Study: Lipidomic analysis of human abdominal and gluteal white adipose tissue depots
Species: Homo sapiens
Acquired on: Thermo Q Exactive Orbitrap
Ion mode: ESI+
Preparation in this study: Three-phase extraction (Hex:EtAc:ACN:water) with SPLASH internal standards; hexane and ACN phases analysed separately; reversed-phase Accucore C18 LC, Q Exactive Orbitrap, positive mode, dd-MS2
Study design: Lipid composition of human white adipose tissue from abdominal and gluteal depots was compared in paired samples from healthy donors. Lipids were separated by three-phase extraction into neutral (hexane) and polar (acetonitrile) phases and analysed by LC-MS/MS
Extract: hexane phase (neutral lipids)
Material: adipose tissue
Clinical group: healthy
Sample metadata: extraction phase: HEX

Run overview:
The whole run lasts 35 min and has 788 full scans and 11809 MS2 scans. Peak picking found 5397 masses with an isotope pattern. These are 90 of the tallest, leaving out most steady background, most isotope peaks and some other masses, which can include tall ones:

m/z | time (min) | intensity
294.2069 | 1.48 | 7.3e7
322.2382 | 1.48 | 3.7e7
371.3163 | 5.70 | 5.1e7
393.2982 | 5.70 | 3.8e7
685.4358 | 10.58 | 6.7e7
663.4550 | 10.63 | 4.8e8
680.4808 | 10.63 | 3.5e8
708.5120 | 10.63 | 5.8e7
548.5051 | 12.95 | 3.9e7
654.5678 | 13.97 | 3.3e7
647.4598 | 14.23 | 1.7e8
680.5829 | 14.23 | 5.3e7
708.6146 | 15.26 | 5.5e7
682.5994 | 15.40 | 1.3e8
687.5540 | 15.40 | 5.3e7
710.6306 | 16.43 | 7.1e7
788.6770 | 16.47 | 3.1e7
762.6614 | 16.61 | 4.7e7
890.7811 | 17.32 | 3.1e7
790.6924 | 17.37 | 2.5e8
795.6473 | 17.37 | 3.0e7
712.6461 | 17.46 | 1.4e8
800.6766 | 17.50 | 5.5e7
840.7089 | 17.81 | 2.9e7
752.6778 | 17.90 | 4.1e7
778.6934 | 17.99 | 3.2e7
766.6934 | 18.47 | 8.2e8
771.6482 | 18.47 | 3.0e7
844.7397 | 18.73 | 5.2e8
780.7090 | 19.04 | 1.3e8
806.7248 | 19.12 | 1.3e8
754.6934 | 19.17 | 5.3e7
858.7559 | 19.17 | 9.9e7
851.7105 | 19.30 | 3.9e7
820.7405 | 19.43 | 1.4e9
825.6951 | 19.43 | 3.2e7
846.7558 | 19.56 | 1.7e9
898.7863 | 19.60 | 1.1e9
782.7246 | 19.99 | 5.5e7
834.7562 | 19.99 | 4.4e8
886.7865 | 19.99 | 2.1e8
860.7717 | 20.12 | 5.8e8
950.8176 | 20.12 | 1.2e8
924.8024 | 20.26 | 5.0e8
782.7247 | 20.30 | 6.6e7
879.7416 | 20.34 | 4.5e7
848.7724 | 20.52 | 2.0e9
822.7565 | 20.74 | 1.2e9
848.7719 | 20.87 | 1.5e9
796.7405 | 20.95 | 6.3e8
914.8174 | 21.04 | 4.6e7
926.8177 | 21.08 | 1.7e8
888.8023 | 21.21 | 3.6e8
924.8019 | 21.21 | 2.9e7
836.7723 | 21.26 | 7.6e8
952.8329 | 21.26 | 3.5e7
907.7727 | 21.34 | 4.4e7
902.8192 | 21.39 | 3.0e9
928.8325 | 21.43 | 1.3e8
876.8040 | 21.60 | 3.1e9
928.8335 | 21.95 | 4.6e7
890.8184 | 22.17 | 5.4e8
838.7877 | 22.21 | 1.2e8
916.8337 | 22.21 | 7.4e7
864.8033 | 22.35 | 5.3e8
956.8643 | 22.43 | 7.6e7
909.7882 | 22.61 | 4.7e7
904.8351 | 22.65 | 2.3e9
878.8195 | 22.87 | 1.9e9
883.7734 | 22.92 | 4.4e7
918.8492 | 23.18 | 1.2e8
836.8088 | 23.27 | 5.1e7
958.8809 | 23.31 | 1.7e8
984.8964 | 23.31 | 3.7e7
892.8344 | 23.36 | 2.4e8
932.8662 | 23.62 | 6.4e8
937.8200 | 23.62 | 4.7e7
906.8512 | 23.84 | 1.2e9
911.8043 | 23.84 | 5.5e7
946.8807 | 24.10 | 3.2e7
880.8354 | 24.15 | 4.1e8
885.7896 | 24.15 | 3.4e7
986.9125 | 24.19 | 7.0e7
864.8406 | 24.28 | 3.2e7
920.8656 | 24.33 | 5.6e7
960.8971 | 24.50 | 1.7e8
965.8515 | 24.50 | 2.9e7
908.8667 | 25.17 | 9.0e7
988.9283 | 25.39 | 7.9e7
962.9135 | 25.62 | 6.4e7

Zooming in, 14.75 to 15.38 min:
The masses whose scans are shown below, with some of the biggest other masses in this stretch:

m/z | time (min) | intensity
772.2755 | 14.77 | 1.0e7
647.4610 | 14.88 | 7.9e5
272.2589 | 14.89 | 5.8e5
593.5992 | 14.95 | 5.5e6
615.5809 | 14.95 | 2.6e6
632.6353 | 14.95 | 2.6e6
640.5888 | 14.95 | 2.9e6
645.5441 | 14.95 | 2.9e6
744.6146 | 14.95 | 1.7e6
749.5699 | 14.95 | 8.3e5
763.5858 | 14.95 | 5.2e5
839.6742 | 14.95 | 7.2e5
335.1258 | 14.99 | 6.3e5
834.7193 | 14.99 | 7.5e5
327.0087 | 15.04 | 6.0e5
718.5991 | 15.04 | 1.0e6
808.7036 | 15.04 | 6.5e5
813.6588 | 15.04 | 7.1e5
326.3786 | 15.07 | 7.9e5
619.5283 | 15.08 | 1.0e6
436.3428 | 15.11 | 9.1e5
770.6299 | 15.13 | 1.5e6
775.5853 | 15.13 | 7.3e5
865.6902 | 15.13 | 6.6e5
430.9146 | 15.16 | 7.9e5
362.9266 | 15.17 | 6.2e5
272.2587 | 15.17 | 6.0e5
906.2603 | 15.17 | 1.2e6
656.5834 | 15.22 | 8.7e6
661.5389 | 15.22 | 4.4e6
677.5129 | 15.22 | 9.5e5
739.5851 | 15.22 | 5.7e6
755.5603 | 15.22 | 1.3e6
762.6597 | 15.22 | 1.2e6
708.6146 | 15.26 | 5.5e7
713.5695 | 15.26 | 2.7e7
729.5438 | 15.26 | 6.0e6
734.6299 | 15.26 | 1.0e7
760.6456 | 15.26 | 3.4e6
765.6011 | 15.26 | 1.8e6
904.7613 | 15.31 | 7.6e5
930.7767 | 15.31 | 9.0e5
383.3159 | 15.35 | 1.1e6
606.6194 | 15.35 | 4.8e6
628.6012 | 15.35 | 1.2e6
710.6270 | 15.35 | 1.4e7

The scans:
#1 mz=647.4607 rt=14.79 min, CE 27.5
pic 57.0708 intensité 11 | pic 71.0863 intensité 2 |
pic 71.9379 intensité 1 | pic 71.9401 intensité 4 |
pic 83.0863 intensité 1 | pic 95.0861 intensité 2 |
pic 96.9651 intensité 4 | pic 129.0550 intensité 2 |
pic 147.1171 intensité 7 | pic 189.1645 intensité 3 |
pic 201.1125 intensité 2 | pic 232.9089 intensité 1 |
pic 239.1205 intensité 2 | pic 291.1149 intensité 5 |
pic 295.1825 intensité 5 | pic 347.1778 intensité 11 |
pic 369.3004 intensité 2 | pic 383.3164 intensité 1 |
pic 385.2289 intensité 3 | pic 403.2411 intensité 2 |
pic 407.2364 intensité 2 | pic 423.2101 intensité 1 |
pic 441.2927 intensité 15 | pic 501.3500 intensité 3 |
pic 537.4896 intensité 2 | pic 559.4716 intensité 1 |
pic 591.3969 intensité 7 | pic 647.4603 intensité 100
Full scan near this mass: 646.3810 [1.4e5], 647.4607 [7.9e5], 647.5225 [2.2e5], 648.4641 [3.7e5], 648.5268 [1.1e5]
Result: Tentatively Irgafos 168, CC(C)(C)c1ccc(OP(Oc2ccc(C(C)(C)C)cc2C(C)(C)C)Oc2ccc(C(C)(C)C)cc2C(C)(C)C)c(C(C)(C)C)c1 (C42H63O3P, [M+H]+). Class: Benzene and substituted derivatives.
Possible structures for C42H63O3P [M+H]+ (probability): Irgafos 168, CC(C)(C)c1ccc(OP(Oc2ccc(C(C)(C)C)cc2C(C)(C)C)Oc2ccc(C(C)(C)C)cc2C(C)(C)C)c(C(C)(C)C)c1 (0.58); tris(3,5-ditert-butylphenyl) phosphite, CC(C)(C)c1cc(OP(Oc2cc(C(C)(C)C)cc(C(C)(C)C)c2)Oc2cc(C(C)(C)C)cc(C(C)(C)C)c2)cc(C(C)(C)C)c1 (0.07); something else (0.35)
Peak formulas, by exact mass: 647.4603 C42H64O3P+ (precursor); 501.3500 C31H50O3P+; 423.2101 C26H32O3P+; 403.2411 C24H36O3P+; 347.1778 C20H28O3P+; 291.1149 C16H20O3P+; 189.1645 C14H21+; 147.1171 C11H15+; 95.0861 C7H11+; 83.0863 C6H11+; 71.0863 C5H11+; 57.0708 C4H9+

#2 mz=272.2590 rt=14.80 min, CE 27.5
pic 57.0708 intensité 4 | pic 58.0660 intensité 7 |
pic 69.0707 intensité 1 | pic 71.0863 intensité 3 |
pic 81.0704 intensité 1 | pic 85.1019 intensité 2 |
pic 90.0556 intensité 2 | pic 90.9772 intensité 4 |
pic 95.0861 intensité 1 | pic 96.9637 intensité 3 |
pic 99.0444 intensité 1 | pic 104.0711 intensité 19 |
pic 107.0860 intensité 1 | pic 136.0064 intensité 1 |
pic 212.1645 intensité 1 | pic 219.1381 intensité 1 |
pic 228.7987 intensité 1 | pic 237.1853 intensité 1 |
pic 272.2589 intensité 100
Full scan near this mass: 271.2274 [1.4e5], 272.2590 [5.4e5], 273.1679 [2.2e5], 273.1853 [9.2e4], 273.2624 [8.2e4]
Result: Tentatively 2-(Dodecyldimethylammonio)acetate, CCCCCCCCCCCC[N+](C)(C)CC(=O)[O-] or a related isomer (C16H33NO2, [M+H]+). Class: Carboxylic acids and derivatives.
Peak formulas, by exact mass: 272.2589 C16H34NO2+ (precursor); 104.0711 C4H10NO2+; 99.0444 C5H7O2+; 95.0861 C7H11+; 90.0556 C3H8NO2+; 85.1019 C6H13+; 71.0863 C5H11+; 69.0707 C5H9+; 58.0660 C3H8N+; 57.0708 C4H9+

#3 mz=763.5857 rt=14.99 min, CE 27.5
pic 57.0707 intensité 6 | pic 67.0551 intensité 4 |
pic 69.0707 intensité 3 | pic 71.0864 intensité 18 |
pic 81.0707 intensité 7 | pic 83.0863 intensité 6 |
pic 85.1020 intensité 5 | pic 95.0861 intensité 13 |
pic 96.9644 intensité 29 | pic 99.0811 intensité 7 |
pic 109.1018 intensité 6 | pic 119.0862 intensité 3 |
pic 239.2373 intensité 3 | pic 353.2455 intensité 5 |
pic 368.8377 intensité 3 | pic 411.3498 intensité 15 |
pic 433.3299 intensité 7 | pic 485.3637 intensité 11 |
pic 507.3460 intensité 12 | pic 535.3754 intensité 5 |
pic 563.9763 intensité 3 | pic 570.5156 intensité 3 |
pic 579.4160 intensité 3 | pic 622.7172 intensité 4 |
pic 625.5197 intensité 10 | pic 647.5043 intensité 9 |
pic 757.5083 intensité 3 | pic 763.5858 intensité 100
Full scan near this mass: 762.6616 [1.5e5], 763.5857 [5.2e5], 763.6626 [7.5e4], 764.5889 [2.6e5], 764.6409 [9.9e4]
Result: Low-mass fragments fit 119.0862 C9H11+, 109.1018 C8H13+, 99.0811 C6H11O+, 95.0861 C7H11+, 85.1020 C6H13+, 83.0863 C6H11+, 81.0707 C6H9+, 71.0864 C5H11+, 69.0707 C5H9+, 67.0551 C5H7+, 57.0707 C4H9+.

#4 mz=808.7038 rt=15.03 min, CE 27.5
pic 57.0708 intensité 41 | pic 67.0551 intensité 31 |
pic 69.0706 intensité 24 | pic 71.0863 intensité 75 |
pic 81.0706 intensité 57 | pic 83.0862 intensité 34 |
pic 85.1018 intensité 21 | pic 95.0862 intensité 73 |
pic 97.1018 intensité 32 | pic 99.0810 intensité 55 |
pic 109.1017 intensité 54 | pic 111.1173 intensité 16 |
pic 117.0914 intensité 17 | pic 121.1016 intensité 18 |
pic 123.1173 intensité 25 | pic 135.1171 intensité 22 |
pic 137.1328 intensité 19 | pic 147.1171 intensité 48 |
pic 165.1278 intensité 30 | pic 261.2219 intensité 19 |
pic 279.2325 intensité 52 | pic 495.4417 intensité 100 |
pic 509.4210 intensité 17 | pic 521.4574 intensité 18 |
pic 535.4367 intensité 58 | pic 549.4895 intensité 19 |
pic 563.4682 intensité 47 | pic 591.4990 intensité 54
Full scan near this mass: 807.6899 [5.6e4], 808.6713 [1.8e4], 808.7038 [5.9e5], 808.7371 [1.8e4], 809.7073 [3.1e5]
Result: Ion formula probably C49H94NO7+.
Peak formulas, by exact mass: 563.4682 C35H63O5+; 549.4895 C35H65O4+; 535.4367 C33H59O5+; 521.4574 C33H61O4+; 509.4210 C31H57O5+; 495.4417 C31H59O4+; 279.2325 C18H31O2+; 261.2219 C18H29O+; 165.1278 C11H17O+; 147.1171 C11H15+; 117.0914 C6H13O2+; 111.1173 C8H15+; 109.1017 C8H13+; 99.0810 C6H11O+; 97.1018 C7H13+; 95.0862 C7H11+; 85.1018 C6H13+; 83.0862 C6H11+; 81.0706 C6H9+; 71.0863 C5H11+; 69.0706 C5H9+; 67.0551 C5H7+; 57.0708 C4H9+

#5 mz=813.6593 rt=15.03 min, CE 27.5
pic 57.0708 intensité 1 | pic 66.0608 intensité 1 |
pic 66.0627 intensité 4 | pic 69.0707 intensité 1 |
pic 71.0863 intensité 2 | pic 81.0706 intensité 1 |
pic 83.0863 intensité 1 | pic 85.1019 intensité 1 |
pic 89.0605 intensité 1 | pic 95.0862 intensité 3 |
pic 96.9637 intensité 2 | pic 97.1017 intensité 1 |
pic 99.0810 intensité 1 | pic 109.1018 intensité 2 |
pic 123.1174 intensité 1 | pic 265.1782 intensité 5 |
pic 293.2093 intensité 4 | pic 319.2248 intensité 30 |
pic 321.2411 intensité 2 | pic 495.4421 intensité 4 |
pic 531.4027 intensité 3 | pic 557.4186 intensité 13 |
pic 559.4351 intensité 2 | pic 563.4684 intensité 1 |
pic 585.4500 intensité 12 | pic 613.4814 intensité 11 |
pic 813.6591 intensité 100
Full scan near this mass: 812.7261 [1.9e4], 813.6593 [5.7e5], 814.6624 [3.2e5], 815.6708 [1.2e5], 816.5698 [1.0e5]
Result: Ion formula probably C49H90NaO7+.
Peak formulas, by exact mass: 813.6591 C49H90NaO7+ (precursor); 613.4814 C37H66NaO5+; 585.4500 C35H62NaO5+; 559.4351 C33H60NaO5+; 557.4186 C33H58NaO5+; 321.2411 C18H34NaO3+; 319.2248 C18H32NaO3+; 293.2093 C16H30NaO3+; 265.1782 C14H26NaO3+; 109.1018 C8H13+; 99.0810 C6H11O+; 95.0862 C7H11+; 85.1019 C6H13+; 83.0863 C6H11+; 81.0706 C6H9+; 71.0863 C5H11+; 57.0708 C4H9+

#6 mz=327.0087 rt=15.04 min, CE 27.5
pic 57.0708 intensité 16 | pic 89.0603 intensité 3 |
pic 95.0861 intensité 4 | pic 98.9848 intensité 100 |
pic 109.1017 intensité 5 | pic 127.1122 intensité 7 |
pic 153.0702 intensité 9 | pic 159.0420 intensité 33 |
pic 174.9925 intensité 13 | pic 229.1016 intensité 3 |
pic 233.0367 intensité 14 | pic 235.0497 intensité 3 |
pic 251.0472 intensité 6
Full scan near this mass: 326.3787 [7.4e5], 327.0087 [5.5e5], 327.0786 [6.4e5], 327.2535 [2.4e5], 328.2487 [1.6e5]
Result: Ion formula probably C9H19Cl3O4P+. Class: Organic phosphoric acids and derivatives. The spectrum may be mixed.
Peak formulas, by exact mass: 127.1122 C8H15O+; 109.1017 C8H13+; 57.0708 C4H9+

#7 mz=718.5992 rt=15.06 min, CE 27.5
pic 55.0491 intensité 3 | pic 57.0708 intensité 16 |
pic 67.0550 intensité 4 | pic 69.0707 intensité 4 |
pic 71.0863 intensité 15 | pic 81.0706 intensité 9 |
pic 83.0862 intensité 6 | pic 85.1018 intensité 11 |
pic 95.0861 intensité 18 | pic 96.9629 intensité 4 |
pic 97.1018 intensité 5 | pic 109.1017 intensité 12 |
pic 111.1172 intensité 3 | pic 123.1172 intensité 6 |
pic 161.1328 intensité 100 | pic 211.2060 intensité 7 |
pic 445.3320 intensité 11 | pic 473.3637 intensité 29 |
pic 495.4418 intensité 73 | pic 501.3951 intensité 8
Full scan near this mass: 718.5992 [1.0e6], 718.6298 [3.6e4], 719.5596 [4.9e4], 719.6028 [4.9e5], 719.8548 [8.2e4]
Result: Ion formula probably C44H80NO6+.
Peak formulas, by exact mass: 501.3951 C32H53O4+; 495.4418 C31H59O4+; 473.3637 C30H49O4+; 445.3320 C28H45O4+; 211.2060 C14H27O+; 161.1328 C12H17+; 109.1017 C8H13+; 97.1018 C7H13+; 95.0861 C7H11+; 85.1018 C6H13+; 83.0862 C6H11+; 81.0706 C6H9+; 71.0863 C5H11+; 69.0707 C5H9+; 57.0708 C4H9+

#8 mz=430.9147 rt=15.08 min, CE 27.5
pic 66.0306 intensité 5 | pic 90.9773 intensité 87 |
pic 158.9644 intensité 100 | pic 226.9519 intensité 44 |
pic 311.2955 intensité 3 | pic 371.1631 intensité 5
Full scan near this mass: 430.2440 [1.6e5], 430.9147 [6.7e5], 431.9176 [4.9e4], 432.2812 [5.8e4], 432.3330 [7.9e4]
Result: Likely salt cluster ion.

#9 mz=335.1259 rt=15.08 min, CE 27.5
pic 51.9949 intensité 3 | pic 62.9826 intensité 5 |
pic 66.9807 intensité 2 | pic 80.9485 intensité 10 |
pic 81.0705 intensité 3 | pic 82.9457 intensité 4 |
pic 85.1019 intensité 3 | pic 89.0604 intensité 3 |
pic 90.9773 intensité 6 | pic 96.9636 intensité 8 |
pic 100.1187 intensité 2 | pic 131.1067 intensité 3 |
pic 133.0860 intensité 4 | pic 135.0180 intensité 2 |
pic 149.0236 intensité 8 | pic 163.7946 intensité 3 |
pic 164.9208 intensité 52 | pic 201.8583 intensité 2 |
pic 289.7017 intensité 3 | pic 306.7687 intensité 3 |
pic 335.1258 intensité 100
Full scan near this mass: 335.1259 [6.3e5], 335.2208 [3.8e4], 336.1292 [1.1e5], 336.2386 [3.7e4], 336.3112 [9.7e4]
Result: Composition C19H20NaO4+; not identified further. Another ion of the same compound would help confirm this.

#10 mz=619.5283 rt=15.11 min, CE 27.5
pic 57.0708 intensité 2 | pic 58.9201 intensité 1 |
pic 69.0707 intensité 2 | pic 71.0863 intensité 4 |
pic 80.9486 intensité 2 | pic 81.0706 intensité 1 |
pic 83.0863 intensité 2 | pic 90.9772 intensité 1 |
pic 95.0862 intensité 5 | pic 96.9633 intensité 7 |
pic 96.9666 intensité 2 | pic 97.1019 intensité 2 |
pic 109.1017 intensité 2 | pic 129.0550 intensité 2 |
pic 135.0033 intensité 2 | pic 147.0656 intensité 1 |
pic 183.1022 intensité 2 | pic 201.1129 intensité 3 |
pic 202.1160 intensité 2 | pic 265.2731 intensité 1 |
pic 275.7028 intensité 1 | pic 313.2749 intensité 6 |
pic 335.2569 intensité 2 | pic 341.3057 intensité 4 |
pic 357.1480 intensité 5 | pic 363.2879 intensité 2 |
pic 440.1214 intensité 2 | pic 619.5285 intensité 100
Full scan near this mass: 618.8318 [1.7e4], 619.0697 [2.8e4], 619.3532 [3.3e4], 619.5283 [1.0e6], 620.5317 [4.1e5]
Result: Low-mass fragments fit 129.0550 C6H9O3+, 109.1017 C8H13+, 97.1019 C7H13+, 95.0862 C7H11+, 83.0863 C6H11+, 81.0706 C6H9+, 71.0863 C5H11+, 69.0707 C5H9+, 57.0708 C4H9+.

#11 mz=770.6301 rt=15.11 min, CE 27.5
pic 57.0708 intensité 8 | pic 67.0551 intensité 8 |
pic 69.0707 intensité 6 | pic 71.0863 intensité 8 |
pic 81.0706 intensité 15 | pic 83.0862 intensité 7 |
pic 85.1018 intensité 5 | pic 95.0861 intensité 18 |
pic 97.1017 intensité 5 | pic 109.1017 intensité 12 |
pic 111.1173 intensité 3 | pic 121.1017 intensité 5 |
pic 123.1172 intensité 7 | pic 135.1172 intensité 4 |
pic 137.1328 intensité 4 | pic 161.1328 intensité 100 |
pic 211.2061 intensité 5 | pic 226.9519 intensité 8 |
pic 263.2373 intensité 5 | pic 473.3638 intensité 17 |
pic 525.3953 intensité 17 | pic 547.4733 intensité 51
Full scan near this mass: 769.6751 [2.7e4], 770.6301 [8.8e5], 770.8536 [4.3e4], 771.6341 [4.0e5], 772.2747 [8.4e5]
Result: Ion formula probably C48H84NO6+.
Peak formulas, by exact mass: 547.4733 C35H63O4+; 525.3953 C34H53O4+; 473.3638 C30H49O4+; 263.2373 C18H31O+; 211.2061 C14H27O+; 161.1328 C12H17+; 109.1017 C8H13+; 97.1017 C7H13+; 95.0861 C7H11+; 85.1018 C6H13+; 83.0862 C6H11+; 81.0706 C6H9+; 71.0863 C5H11+; 69.0707 C5H9+; 67.0551 C5H7+; 57.0708 C4H9+

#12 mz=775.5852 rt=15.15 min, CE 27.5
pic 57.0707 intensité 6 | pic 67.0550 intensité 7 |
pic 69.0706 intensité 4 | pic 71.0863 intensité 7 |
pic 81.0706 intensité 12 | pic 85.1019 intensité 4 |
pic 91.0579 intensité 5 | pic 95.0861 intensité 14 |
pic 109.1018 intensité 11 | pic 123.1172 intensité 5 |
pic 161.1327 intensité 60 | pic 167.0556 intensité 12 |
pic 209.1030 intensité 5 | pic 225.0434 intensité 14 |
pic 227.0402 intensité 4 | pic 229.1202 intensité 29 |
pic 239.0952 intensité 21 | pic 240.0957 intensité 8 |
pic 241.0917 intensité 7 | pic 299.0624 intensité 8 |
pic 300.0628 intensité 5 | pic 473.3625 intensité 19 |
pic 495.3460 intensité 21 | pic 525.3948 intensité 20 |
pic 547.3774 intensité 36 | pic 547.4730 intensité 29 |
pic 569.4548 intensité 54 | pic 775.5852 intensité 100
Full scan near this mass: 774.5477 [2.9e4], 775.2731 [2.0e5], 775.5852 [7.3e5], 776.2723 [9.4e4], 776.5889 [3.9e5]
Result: Ion formula probably C48H80NaO6+.
Peak formulas, by exact mass: 775.5852 C48H80NaO6+ (precursor); 569.4548 C35H62NaO4+; 547.3774 C34H52NaO4+; 495.3460 C30H48NaO4+; 473.3625 C28H50NaO4+; 229.1202 C13H18NaO2+; 209.1030 C8H17O6+; 167.0556 C5H11O6+; 161.1327 C12H17+; 109.1018 C8H13+; 95.0861 C7H11+; 85.1019 C6H13+; 81.0706 C6H9+; 71.0863 C5H11+; 69.0706 C5H9+; 67.0550 C5H7+; 57.0707 C4H9+

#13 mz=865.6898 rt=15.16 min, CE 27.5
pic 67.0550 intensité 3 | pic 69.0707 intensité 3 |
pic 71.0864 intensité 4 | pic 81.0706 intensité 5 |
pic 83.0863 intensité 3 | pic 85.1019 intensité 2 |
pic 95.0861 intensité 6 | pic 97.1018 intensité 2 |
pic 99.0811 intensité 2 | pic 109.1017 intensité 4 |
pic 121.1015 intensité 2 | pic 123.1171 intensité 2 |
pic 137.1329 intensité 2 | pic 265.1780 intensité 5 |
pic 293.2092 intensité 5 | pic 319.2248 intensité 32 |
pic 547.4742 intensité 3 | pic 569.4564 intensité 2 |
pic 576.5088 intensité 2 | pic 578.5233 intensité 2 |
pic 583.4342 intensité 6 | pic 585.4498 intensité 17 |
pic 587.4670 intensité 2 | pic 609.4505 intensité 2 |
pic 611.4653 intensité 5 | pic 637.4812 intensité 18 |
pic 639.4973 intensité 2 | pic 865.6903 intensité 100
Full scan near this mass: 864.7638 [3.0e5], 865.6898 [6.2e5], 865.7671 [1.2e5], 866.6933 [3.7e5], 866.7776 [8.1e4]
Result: Ion formula probably C53H94NaO7+.
Peak formulas, by exact mass: 865.6903 C53H94NaO7+ (precursor); 639.4973 C39H68NaO5+; 637.4812 C39H66NaO5+; 609.4505 C37H62NaO5+; 587.4670 C35H64NaO5+; 585.4498 C35H62NaO5+; 583.4342 C35H60NaO5+; 569.4564 C35H62NaO4+; 319.2248 C18H32NaO3+; 293.2092 C16H30NaO3+; 265.1780 C14H26NaO3+; 109.1017 C8H13+; 99.0811 C6H11O+; 97.1018 C7H13+; 95.0861 C7H11+; 85.1019 C6H13+; 83.0863 C6H11+; 81.0706 C6H9+; 71.0864 C5H11+; 69.0707 C5H9+; 67.0550 C5H7+

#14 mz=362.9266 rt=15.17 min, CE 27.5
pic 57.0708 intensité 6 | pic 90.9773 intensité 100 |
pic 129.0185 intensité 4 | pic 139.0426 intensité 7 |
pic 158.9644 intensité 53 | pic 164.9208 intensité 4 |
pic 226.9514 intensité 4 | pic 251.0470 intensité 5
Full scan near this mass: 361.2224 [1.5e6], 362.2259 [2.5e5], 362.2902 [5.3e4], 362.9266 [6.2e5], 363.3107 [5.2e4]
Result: Likely salt cluster ion.

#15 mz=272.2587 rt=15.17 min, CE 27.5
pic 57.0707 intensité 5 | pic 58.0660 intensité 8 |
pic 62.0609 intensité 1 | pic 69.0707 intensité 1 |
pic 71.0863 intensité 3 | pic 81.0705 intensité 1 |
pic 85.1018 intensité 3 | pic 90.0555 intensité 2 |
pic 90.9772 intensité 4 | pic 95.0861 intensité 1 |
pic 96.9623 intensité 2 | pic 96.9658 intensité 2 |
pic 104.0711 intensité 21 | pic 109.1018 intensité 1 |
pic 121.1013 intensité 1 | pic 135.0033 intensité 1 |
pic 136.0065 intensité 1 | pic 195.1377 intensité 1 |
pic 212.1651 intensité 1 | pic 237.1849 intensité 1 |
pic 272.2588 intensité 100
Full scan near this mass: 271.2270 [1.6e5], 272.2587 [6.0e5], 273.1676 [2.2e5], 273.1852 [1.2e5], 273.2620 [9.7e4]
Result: Tentatively 2-(Dodecyldimethylammonio)acetate, CCCCCCCCCCCC[N+](C)(C)CC(=O)[O-] or a related isomer (C16H33NO2, [M+H]+). Class: Carboxylic acids and derivatives.
Peak formulas, by exact mass: 272.2588 C16H34NO2+ (precursor); 104.0711 C4H10NO2+; 95.0861 C7H11+; 90.0555 C3H8NO2+; 85.1018 C6H13+; 81.0705 C6H9+; 71.0863 C5H11+; 58.0660 C3H8N+; 57.0707 C4H9+

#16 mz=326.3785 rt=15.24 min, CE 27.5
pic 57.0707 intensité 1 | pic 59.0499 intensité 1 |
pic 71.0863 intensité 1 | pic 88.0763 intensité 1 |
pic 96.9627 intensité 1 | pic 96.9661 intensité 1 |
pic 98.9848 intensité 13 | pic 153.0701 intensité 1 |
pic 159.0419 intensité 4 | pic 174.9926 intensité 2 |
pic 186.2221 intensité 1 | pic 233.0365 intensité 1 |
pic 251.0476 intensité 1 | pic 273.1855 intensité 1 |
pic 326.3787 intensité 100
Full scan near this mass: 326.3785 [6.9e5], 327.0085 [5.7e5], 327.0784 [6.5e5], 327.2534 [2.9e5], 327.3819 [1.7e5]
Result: Ion formula probably C22H48N+.

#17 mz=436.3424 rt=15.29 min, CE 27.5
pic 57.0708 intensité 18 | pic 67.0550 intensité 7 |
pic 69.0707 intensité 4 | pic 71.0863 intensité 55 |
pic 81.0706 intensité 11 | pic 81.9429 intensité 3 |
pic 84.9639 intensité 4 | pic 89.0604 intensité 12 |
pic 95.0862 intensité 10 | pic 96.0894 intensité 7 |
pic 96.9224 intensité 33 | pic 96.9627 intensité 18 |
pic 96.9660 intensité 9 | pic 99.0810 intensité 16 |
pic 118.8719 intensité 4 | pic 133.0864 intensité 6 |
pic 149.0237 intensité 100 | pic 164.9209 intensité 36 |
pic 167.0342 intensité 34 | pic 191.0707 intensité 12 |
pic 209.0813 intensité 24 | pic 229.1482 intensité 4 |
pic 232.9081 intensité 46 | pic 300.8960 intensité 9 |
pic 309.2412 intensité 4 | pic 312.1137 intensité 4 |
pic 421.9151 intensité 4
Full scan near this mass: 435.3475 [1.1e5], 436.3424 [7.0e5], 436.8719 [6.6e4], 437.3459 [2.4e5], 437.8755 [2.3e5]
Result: Tentatively Diisononyl phthalate, CC(C)CCCCCCOC(=O)c1ccccc1C(=O)OCCCCCCC(C)C or a related isomer (C26H42O4, [M+NH4]+). Class: Benzene and substituted derivatives.
Possible structures for C26H42O4 [M+NH4]+ (probability): Diisononyl phthalate, CC(C)CCCCCCOC(=O)c1ccccc1C(=O)OCCCCCCC(C)C (0.26); 3-O-pentadecyl 1-O-propyl benzene-1,3-dicarboxylate, CCCCCCCCCCCCCCCOC(=O)c1cccc(C(=O)OCCC)c1 (0.03); Dinonyl phthalate, CCCCCCCCCOC(=O)c1ccccc1C(=O)OCCCCCCCCC (0.03); Octyl decyl phthalate, CCCCCCCCCCOC(=O)c1ccccc1C(=O)OCCCCCCCC (0.03); something else (0.65)
Peak formulas, by exact mass: 209.0813 C11H13O4+; 191.0707 C11H11O3+; 167.0342 C8H7O4+; 149.0237 C8H5O3+; 99.0810 C6H11O+; 95.0862 C7H11+; 81.0706 C6H9+; 71.0863 C5H11+; 67.0550 C5H7+; 57.0708 C4H9+

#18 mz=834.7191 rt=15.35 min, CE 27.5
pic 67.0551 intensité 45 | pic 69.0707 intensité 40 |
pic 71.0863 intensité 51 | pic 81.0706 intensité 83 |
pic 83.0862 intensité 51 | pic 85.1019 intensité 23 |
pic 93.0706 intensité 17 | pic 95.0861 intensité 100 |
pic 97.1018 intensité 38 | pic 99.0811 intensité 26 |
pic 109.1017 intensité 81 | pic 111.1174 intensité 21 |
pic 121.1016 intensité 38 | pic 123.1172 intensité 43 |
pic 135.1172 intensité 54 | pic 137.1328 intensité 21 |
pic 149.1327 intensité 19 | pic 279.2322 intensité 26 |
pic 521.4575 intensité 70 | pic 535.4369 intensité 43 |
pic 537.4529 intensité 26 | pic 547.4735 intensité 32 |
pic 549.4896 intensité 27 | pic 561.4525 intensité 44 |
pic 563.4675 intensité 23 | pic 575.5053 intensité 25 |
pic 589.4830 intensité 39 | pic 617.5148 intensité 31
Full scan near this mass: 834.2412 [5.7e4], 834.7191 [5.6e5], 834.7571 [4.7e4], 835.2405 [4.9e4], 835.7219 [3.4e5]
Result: Ion formula probably C51H96NO7+.
Peak formulas, by exact mass: 617.5148 C39H69O5+; 575.5053 C37H67O4+; 561.4525 C35H61O5+; 549.4896 C35H65O4+; 547.4735 C35H63O4+; 537.4529 C33H61O5+; 535.4369 C33H59O5+; 521.4575 C33H61O4+; 111.1174 C8H15+; 109.1017 C8H13+; 99.0811 C6H11O+; 97.1018 C7H13+; 95.0861 C7H11+; 93.0706 C7H9+; 85.1019 C6H13+; 83.0862 C6H11+; 81.0706 C6H9+; 71.0863 C5H11+; 69.0707 C5H9+; 67.0551 C5H7+

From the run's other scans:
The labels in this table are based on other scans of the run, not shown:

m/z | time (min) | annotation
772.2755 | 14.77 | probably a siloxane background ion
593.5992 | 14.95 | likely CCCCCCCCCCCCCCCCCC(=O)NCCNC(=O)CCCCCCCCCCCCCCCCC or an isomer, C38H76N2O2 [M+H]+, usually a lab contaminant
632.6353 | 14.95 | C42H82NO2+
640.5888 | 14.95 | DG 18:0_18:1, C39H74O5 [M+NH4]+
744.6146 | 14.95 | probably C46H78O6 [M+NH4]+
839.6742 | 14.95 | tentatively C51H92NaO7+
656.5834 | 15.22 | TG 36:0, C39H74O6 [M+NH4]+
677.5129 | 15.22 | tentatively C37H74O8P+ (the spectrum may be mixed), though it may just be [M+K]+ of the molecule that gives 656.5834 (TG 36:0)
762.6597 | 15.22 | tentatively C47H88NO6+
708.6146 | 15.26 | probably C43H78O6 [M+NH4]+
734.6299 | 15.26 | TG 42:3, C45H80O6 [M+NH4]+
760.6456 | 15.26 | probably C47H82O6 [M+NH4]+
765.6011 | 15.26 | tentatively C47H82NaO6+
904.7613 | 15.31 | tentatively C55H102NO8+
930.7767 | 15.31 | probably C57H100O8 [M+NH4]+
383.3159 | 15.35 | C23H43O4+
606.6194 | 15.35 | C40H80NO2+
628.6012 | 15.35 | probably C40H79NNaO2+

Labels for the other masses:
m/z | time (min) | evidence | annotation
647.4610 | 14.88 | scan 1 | tentatively Irgafos 168, C42H63O3P [M+H]+, usually a lab contaminant
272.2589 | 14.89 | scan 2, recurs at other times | tentatively 2-(Dodecyldimethylammonio)acetate or an isomer, C16H33NO2 [M+H]+, usually a lab contaminant (perhaps background, or a peak's tail)
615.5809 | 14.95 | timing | probably [M+Na]+ of the molecule that gives 593.5992 (C38H76N2O2), usually a lab contaminant
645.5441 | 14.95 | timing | probably [M+Na]+ of the molecule that gives 640.5888 (DG 18:0_18:1)
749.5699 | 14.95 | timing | probably [M+Na]+ of the molecule that gives 744.6146 (C46H78O6)
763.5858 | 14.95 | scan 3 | unlabelled
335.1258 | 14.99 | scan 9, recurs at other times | probably C19H20NaO4+ (perhaps background, or a peak's tail)
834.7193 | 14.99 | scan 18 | tentatively C51H96NO7+
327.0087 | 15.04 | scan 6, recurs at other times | tentatively C9H19Cl3O4P+ (the spectrum may be mixed) (perhaps background, or a peak's tail)
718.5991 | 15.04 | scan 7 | tentatively C44H80NO6+
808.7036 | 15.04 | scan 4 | tentatively C49H94NO7+
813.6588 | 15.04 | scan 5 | tentatively C49H90NaO7+
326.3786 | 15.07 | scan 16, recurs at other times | tentatively C22H48N+ (perhaps background, or a peak's tail)
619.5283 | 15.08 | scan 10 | unlabelled
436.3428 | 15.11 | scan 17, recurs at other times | tentatively Diisononyl phthalate or an isomer, C26H42O4 [M+NH4]+, usually a lab contaminant (perhaps background, or a peak's tail)
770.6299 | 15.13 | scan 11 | tentatively C48H84NO6+
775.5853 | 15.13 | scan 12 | tentatively C48H80NaO6+
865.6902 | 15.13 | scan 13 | tentatively C53H94NaO7+
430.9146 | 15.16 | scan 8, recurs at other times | probably a salt cluster ion (perhaps background, or a peak's tail)
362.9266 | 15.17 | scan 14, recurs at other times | probably a salt cluster ion (perhaps background, or a peak's tail)
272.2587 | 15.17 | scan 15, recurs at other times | tentatively 2-(Dodecyldimethylammonio)acetate or an isomer, C16H33NO2 [M+H]+, usually a lab contaminant (perhaps background, or a peak's tail)
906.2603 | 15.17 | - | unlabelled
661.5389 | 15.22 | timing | probably [M+Na]+ of the molecule that gives 656.5834 (TG 36:0)
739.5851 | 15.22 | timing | probably [M+Na]+ of the molecule that gives 734.6299 (TG 42:3)
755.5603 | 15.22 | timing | probably [M+K]+ of the molecule that gives 734.6299 (TG 42:3)
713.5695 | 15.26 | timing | probably [M+Na]+ of the molecule that gives 708.6146 (C43H78O6)
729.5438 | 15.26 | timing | probably [M+K]+ of the molecule that gives 708.6146 (C43H78O6)
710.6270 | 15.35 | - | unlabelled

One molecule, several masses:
- At 14.95 min, 2 masses probably come from one molecule, likely CCCCCCCCCCCCCCCCCC(=O)NCCNC(=O)CCCCCCCCCCCCCCCCC or an isomer (C38H76N2O2), usually a lab contaminant: 593.5992 [M+H]+ and 615.5809 [M+Na]+.
- At 14.95 min, 2 masses probably come from one molecule, DG 18:0_18:1 (C39H74O5): 640.5888 [M+NH4]+ and 645.5441 [M+Na]+.
- At 14.95 min, 2 masses probably come from one molecule, C46H78O6: 744.6146 [M+NH4]+ and 749.5699 [M+Na]+.
- At 15.22 min, 2 masses probably come from one molecule, TG 36:0 (C39H74O6): 656.5834 [M+NH4]+ and 661.5389 [M+Na]+.
- At 15.26 min, 3 masses probably come from one molecule, TG 42:3 (C45H80O6): 734.6299 [M+NH4]+, 739.5851 [M+Na]+ and 755.5603 [M+K]+.
- At 15.26 min, 3 masses probably come from one molecule, C43H78O6: 708.6146 [M+NH4]+, 713.5695 [M+Na]+ and 729.5438 [M+K]+.